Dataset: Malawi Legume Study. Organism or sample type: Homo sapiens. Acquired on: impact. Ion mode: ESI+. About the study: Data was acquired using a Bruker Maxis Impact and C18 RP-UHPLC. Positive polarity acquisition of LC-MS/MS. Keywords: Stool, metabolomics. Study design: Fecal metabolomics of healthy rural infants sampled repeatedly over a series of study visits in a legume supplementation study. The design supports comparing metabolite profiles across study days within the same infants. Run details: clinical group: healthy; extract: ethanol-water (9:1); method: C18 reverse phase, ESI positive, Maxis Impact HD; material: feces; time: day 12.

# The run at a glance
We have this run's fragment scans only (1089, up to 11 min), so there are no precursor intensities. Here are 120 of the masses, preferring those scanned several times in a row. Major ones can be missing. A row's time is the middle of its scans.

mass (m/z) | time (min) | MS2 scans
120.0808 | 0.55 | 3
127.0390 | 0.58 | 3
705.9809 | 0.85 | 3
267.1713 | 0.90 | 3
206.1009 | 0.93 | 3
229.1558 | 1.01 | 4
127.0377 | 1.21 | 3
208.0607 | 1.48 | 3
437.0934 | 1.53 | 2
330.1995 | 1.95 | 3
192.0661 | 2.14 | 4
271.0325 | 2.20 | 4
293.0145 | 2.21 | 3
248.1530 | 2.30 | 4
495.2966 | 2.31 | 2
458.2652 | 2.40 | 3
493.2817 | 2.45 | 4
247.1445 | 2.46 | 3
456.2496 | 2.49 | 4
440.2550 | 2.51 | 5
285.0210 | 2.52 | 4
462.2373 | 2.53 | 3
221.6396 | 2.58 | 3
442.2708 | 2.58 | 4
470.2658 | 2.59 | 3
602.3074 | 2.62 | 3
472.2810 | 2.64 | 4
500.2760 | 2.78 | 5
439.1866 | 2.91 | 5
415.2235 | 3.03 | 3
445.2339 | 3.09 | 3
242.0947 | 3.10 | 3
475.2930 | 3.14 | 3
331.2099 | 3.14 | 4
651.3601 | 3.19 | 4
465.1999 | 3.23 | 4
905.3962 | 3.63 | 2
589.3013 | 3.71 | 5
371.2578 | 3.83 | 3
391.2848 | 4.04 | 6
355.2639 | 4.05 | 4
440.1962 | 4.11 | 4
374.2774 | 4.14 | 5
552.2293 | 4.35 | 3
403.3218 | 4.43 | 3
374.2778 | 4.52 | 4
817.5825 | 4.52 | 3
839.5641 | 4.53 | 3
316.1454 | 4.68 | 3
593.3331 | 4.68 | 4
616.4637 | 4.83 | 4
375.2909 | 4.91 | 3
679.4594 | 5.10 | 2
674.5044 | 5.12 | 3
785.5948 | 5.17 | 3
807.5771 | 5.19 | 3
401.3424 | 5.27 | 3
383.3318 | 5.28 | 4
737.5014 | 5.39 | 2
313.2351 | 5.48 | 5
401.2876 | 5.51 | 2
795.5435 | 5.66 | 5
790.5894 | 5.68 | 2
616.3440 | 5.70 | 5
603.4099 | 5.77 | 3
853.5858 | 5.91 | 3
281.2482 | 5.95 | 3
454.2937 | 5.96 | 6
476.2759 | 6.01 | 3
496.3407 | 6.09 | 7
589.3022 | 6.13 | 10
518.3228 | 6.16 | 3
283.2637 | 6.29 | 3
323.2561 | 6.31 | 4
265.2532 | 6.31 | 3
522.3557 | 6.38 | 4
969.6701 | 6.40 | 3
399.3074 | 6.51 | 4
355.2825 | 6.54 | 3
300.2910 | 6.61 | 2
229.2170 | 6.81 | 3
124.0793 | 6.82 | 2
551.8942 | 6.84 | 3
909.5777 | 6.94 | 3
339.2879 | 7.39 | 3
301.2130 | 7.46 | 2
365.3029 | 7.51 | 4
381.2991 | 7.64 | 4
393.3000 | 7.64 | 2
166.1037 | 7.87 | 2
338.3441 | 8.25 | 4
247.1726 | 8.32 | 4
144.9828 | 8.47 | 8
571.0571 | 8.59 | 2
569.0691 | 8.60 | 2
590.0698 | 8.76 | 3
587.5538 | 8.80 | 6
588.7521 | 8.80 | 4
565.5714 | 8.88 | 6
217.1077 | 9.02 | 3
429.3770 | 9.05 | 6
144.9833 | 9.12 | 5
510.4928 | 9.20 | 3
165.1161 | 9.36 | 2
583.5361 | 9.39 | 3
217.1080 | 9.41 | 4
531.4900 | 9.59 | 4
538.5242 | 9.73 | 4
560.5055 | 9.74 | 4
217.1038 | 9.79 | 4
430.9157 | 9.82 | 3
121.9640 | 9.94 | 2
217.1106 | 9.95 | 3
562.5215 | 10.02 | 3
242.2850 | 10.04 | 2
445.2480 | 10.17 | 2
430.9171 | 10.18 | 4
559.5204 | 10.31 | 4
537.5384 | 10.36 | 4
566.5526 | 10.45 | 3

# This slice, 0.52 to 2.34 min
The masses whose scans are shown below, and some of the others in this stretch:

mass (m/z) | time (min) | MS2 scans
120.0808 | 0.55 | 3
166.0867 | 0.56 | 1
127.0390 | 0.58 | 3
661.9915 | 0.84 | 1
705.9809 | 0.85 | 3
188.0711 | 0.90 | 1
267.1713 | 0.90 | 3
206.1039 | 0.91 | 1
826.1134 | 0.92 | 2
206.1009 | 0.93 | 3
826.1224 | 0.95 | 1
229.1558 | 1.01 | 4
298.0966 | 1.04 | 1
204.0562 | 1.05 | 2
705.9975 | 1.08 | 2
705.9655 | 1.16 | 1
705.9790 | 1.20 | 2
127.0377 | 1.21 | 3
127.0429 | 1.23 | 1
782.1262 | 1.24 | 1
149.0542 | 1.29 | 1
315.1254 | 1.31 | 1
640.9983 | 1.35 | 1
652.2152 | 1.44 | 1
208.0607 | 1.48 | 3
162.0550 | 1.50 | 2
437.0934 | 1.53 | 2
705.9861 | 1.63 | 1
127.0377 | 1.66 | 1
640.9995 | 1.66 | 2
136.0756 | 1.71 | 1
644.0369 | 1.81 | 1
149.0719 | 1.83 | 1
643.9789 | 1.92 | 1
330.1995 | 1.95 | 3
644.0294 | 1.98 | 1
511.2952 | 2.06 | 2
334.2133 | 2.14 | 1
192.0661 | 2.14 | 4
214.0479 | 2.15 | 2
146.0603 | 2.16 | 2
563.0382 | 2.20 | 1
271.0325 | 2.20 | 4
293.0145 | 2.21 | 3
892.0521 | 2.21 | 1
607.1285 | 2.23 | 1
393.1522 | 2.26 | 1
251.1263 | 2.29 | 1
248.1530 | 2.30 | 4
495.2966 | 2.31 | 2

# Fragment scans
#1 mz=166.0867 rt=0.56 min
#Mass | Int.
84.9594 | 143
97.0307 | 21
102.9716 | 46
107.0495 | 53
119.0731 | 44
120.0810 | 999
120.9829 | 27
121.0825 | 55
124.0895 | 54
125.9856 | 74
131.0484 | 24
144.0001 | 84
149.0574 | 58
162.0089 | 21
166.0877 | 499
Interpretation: [M+H]+ of C9H11NO2, probably Phenylalanine, NC(Cc1ccccc1)C(=O)O. Class: Carboxylic acids and derivatives. This scan alone may not settle the call.
Structure candidates for C9H11NO2 [M+H]+, most likely first:
  Phenylalanine, NC(Cc1ccccc1)C(=O)O, p=0.85
  something else, p=0.15
Peaks:
  m/z 107.0495 C7H7O+
  m/z 120.0810 C8H10N+ phenylalanine immonium
  m/z 166.0877 C9H12NO2+ (precursor)

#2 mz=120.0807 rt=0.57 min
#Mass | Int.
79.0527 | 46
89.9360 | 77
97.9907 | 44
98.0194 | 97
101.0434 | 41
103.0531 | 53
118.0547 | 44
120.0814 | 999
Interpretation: Ion formula probably C8H10N+.

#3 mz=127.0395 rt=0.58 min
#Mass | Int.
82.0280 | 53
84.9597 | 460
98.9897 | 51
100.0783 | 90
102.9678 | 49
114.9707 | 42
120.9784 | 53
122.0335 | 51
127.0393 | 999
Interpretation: Likely inorganic or metal-containing ion.

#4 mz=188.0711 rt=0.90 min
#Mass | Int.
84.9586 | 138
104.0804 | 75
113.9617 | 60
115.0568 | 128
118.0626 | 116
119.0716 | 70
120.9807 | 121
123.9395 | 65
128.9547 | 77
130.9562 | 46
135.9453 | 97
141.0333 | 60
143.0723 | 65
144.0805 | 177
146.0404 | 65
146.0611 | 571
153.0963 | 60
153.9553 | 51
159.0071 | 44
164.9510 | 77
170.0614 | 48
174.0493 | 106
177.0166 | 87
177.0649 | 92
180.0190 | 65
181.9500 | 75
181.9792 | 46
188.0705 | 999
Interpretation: Ion formula C11H10NO2+; adduct and structure open.

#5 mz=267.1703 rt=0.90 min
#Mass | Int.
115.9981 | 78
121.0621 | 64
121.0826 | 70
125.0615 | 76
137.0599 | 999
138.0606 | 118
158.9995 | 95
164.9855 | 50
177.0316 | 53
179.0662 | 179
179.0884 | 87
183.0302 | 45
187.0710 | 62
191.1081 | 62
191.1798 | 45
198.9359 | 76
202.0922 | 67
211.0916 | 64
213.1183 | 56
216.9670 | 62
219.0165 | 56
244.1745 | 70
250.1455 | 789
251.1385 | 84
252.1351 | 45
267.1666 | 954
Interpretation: Candidate ion formulas, none certain: C14H23N2O3+, score 0.92. The first would be C14H22N2O3 as [M+H]+. If C14H23N2O3+: assigned ions: 251.1385 C13H19N2O3+, 250.1455 C14H20NO3+, 191.1081 C12H15O2+, 137.0599 C8H9O2+, 121.0621 C3H9N2O3+.

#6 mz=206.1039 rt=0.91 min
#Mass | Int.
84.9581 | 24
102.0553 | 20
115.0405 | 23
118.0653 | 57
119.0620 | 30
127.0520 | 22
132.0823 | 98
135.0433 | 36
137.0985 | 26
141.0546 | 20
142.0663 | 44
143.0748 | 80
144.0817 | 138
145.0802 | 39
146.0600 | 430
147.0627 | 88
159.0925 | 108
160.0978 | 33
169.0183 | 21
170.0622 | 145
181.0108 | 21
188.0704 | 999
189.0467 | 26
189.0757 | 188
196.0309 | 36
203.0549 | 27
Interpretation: Fragments with one fitting formula: 144.0817 C10H10N+.

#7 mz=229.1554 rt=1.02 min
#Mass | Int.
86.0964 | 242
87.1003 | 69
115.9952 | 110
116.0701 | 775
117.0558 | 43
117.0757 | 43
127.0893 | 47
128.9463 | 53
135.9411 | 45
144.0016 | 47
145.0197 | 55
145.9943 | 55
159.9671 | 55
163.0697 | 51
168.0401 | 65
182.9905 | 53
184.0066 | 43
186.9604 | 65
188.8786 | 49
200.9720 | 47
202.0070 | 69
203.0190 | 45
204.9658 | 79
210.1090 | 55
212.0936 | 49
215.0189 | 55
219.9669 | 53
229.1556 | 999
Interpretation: Ion C11H21N2O3+, likely [M+H]+ of C11H20N2O3; structure open. Class: Carboxylic acids and derivatives.
Structure candidates for C11H20N2O3 [M+H]+, most likely first:
  H-Ile-Pro-OH, CCC(C)C(N)C(=O)N1CCCC1C(=O)O, p=0.14
  something else, p=0.86
Peaks:
  m/z 86.0964 C5H12N+
  m/z 116.0701 C5H10NO2+
  m/z 117.0558 C5H9O3+
  m/z 229.1556 C11H21N2O3+ (precursor)

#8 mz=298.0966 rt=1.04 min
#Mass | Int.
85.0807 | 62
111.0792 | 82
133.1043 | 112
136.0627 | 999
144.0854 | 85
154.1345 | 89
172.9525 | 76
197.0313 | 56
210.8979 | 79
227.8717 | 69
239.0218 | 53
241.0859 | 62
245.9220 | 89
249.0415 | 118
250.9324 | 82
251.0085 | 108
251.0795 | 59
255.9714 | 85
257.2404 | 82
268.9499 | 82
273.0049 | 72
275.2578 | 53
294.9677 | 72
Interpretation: [M+H]+ of C11H15N5O3S; best candidate, uncertain: 5'-methylthioadenosine, CSCC1OC(n2cnc3c(N)ncnc32)C(O)C1O. This scan alone may not settle the call.
Structure candidates for C11H15N5O3S [M+H]+, most likely first:
  5'-methylthioadenosine, CSCC1OC(n2cnc3c(N)ncnc32)C(O)C1O, p=0.54
  CSC1C(O)C(CO)OC1n1cnc2c(N)ncnc21, p=0.07
  something else, p=0.39
Peaks:
  m/z 136.0627 C5H6N5+
  m/z 144.0854 C7H14NS+
  m/z 154.1345 C8H16N3+
  m/z 239.0218 C8H7N4O3S+

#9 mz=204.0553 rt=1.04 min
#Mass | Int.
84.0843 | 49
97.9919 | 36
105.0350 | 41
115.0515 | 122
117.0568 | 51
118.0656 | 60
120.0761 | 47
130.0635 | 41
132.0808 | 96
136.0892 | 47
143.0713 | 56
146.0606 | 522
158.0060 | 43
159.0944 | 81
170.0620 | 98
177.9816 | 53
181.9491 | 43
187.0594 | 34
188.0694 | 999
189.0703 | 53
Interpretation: Unassigned.

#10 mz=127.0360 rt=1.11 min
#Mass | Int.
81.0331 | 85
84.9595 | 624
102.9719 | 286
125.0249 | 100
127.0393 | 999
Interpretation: Likely inorganic or metal-containing ion. This scan alone may not settle the call.

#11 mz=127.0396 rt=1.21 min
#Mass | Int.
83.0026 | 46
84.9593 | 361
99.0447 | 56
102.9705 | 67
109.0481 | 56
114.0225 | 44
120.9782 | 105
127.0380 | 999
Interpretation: Ion formula probably C6H7O3+. This scan alone may not settle the call.

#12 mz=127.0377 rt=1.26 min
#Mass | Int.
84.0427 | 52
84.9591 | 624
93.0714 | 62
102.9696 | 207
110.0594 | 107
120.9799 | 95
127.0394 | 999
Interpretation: Likely inorganic or metal-containing ion.

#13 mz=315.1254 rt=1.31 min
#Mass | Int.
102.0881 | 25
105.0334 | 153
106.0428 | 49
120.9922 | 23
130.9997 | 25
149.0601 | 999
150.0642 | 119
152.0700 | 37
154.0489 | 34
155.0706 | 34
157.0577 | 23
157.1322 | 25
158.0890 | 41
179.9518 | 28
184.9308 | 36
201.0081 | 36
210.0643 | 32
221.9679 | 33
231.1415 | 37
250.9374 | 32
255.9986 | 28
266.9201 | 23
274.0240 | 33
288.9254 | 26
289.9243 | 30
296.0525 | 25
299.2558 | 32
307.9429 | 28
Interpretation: [M+H]+ of C18H18O5, probably Diethylene glycol dibenzoate, O=C(OCCOCCOC(=O)c1ccccc1)c1ccccc1.
Structure candidates for C18H18O5 [M+H]+, most likely first:
  Diethylene glycol dibenzoate, O=C(OCCOCCOC(=O)c1ccccc1)c1ccccc1, p=0.84
  something else, p=0.16
Peaks:
  m/z 105.0334 C7H5O+ benzoyl
  m/z 149.0601 C9H9O2+ (piece *CCOC(=O)c1ccccc1)

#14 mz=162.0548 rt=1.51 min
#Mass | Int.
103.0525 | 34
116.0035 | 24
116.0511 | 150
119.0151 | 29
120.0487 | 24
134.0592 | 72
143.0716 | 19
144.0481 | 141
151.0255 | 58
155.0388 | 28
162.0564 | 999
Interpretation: Ion formula probably C9H8NO2+. This scan alone may not settle the call.

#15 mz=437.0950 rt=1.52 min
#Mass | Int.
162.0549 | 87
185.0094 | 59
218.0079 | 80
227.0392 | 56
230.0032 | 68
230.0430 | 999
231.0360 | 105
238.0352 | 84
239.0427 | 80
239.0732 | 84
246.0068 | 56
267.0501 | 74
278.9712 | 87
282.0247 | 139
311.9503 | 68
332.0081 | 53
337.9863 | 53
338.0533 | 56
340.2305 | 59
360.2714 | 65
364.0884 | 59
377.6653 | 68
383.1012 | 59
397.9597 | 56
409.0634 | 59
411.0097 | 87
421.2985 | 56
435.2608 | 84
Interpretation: Ion formula probably C20H18N2NaO8+. This scan alone may not settle the call.
Peaks:
  m/z 162.0549 C9H8NO2+
  m/z 185.0094 C7H5O6+
  m/z 230.0430 C10H9NNaO4+
  m/z 231.0360 C9H8N2NaO4+
  m/z 238.0352 C10H8NO6+
  m/z 239.0427 C11H8N2NaO3+
  m/z 267.0501 C12H11O7+
  m/z 282.0247 C11H8NO8+
  m/z 409.0634 C18H14N2NaO8+

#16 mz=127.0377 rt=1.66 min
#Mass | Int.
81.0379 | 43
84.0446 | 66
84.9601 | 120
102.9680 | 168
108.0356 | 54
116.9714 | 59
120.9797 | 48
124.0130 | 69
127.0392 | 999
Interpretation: Likely inorganic or metal-containing ion.

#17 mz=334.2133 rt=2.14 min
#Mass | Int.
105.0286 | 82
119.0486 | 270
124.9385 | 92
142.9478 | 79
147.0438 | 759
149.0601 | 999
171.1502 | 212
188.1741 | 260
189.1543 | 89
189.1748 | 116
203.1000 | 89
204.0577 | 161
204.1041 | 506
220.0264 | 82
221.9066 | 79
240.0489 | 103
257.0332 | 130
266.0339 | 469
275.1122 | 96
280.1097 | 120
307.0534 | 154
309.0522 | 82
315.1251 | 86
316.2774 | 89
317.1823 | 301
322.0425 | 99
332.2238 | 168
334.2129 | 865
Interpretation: Ion C18H28N3O3+, likely [M+H]+ of C18H27N3O3; structure open.

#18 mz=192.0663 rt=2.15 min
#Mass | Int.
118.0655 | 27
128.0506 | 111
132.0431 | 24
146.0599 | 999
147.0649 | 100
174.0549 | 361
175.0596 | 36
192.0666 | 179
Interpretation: [M+H]+ of C10H9NO3, probably (2-oxo-2,3-dihydro-1H-indol-3-yl)acetic acid, O=C(O)CC1C(O)=Nc2ccccc21. Class: Indoles and derivatives.
Structure candidates for C10H9NO3 [M+H]+, most likely first:
  (2-oxo-2,3-dihydro-1H-indol-3-yl)acetic acid, O=C(O)CC1C(O)=Nc2ccccc21, p=0.78
  4-hydroxy-1,2-dihydroquinoline-2-carboxylic acid, O=C(O)C1C=C(O)c2ccccc2N1, p=0.03
  something else, p=0.19
Peaks:
  m/z 128.0506 C9H6N+
  m/z 146.0599 C9H8NO+
  m/z 174.0549 C10H8NO2+
  m/z 192.0666 C10H10NO3+ (precursor)

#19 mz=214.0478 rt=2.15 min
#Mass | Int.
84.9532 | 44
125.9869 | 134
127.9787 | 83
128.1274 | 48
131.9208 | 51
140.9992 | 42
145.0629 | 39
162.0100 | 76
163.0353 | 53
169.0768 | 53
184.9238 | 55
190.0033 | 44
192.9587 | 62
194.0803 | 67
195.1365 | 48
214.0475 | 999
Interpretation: Comes out with scan 18, and together they fit one molecule, C10H9NO3, as [M+H]+ there and [M+Na]+ here. The ion is then C10H9NNaO3+.

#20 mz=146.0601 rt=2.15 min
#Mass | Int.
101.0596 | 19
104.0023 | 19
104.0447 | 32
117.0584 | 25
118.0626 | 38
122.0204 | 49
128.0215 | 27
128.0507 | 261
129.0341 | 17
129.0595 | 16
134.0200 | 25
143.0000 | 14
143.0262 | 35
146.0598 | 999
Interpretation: Ion formula probably C9H8NO+. This scan alone may not settle the call.
Peaks:
  m/z 128.0507 C9H6N+
  m/z 129.0341 C9H5O+
  m/z 146.0598 C9H8NO+ (precursor)

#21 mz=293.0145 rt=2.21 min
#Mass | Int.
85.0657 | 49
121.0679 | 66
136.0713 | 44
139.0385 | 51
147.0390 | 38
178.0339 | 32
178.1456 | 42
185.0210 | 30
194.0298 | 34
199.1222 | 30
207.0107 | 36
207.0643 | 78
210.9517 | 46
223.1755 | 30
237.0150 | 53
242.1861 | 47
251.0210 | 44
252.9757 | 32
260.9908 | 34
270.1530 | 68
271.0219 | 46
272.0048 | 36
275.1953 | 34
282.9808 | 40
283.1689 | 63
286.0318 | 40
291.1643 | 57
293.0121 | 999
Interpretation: Ion formula probably C9H10N4NaO2S2+. This scan alone may not settle the call.

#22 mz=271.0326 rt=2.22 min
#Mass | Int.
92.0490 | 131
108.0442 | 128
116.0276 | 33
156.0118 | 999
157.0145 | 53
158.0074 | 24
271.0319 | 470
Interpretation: Putatively sulfamethizole (C9H10N4O2S2, [M+H]+): Cc1nnc(NS(=O)(=O)c2ccc(N)cc2)s1.
Peaks:
  m/z 92.0490 C6H6N+ (piece *c1ccc(N)cc1)
  m/z 108.0442 C6H6NO+
  m/z 116.0276 C3H6N3S+
  m/z 156.0118 C6H6NO2S+ (piece *S(=O)(=O)c1ccc(N)cc1)
  m/z 271.0319 C9H11N4O2S2+ (precursor)

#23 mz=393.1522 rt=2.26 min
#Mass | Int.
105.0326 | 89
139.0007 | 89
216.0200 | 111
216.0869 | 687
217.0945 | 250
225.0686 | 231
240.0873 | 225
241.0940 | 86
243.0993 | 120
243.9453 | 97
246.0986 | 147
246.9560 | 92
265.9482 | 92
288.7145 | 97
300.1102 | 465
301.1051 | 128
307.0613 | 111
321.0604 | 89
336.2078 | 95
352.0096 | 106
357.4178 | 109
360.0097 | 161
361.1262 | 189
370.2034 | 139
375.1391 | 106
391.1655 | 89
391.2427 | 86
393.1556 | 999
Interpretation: Candidate ion formulas, none certain: C16H29N2O5S2+, score 0.18; C15H25N2O10+, score 0.13. Mass differences fit CH4O to 361.1262.

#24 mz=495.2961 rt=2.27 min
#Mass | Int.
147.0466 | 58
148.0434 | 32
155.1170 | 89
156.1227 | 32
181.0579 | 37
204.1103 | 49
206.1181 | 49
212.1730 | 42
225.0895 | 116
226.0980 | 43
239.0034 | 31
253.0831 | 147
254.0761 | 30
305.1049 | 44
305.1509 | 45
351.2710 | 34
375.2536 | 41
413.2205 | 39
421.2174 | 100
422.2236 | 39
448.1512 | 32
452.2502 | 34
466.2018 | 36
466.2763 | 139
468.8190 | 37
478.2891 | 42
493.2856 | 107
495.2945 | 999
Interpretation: Ion formula C28H39N4O4+; adduct and structure open. This scan alone may not settle the call.

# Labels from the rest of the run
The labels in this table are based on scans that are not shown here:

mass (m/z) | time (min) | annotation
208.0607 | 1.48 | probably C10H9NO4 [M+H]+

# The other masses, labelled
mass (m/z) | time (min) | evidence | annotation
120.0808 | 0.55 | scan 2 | tentatively C8H10N+
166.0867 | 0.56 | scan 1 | likely Phenylalanine, C9H11NO2 [M+H]+
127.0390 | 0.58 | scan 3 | probably an inorganic or metal-containing ion
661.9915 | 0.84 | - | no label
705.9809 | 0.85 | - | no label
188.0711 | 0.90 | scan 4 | probably C11H10NO2+
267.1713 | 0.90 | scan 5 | no label
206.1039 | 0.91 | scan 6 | no label
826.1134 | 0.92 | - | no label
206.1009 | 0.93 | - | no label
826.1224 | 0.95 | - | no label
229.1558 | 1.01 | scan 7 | probably C11H20N2O3 [M+H]+
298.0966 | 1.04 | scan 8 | tentatively 5'-methylthioadenosine, C11H15N5O3S [M+H]+
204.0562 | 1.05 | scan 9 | no label
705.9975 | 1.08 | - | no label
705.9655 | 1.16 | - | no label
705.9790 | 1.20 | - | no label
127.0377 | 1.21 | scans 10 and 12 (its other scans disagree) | probably an inorganic or metal-containing ion
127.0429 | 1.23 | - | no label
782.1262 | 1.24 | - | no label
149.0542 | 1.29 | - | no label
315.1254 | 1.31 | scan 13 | likely Diethylene glycol dibenzoate, C18H18O5 [M+H]+, usually a lab contaminant
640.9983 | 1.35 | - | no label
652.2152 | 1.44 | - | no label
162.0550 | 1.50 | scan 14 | tentatively C9H8NO2+
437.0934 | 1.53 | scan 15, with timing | probably [2M+Na]+ of the molecule that gives 208.0607 (C10H9NO4)
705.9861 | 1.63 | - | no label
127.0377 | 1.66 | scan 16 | probably an inorganic or metal-containing ion
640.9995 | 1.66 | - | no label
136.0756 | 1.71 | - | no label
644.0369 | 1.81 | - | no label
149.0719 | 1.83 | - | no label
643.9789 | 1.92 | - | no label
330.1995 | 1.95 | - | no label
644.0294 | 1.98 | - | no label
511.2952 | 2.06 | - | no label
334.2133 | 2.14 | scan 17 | probably C18H27N3O3 [M+H]+
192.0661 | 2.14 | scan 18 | likely (2-oxo-2,3-dihydro-1H-indol-3-yl)acetic acid, C10H9NO3 [M+H]+
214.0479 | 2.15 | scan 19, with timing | probably [M+Na]+ of the molecule that gives 192.0661 (likely (2-oxo-2,3-dihydro-1H-indol-3-yl)acetic acid)
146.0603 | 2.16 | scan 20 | tentatively C9H8NO+
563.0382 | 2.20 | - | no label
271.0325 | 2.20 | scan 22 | putatively sulfamethizole, C9H10N4O2S2 [M+H]+, often an added standard
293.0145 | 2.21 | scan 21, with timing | probably [M+Na]+ of the molecule that gives 271.0325 (putatively sulfamethizole), often an added standard
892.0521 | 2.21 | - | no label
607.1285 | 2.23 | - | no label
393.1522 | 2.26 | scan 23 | no label
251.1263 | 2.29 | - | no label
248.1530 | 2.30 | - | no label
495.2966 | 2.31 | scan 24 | probably C28H39N4O4+

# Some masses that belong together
- At 1.48 min, 2 masses probably come from one molecule, C10H9NO4: 208.0607 [M+H]+ and 437.0934 [2M+Na]+.
- At 2.14 min, 2 masses probably come from one molecule, likely (2-oxo-2,3-dihydro-1H-indol-3-yl)acetic acid (C10H9NO3): 192.0661 [M+H]+ and 214.0479 [M+Na]+.
- At 2.20 min, 2 masses probably come from one molecule, putatively sulfamethizole (C9H10N4O2S2), often an added standard: 271.0325 [M+H]+ and 293.0145 [M+Na]+.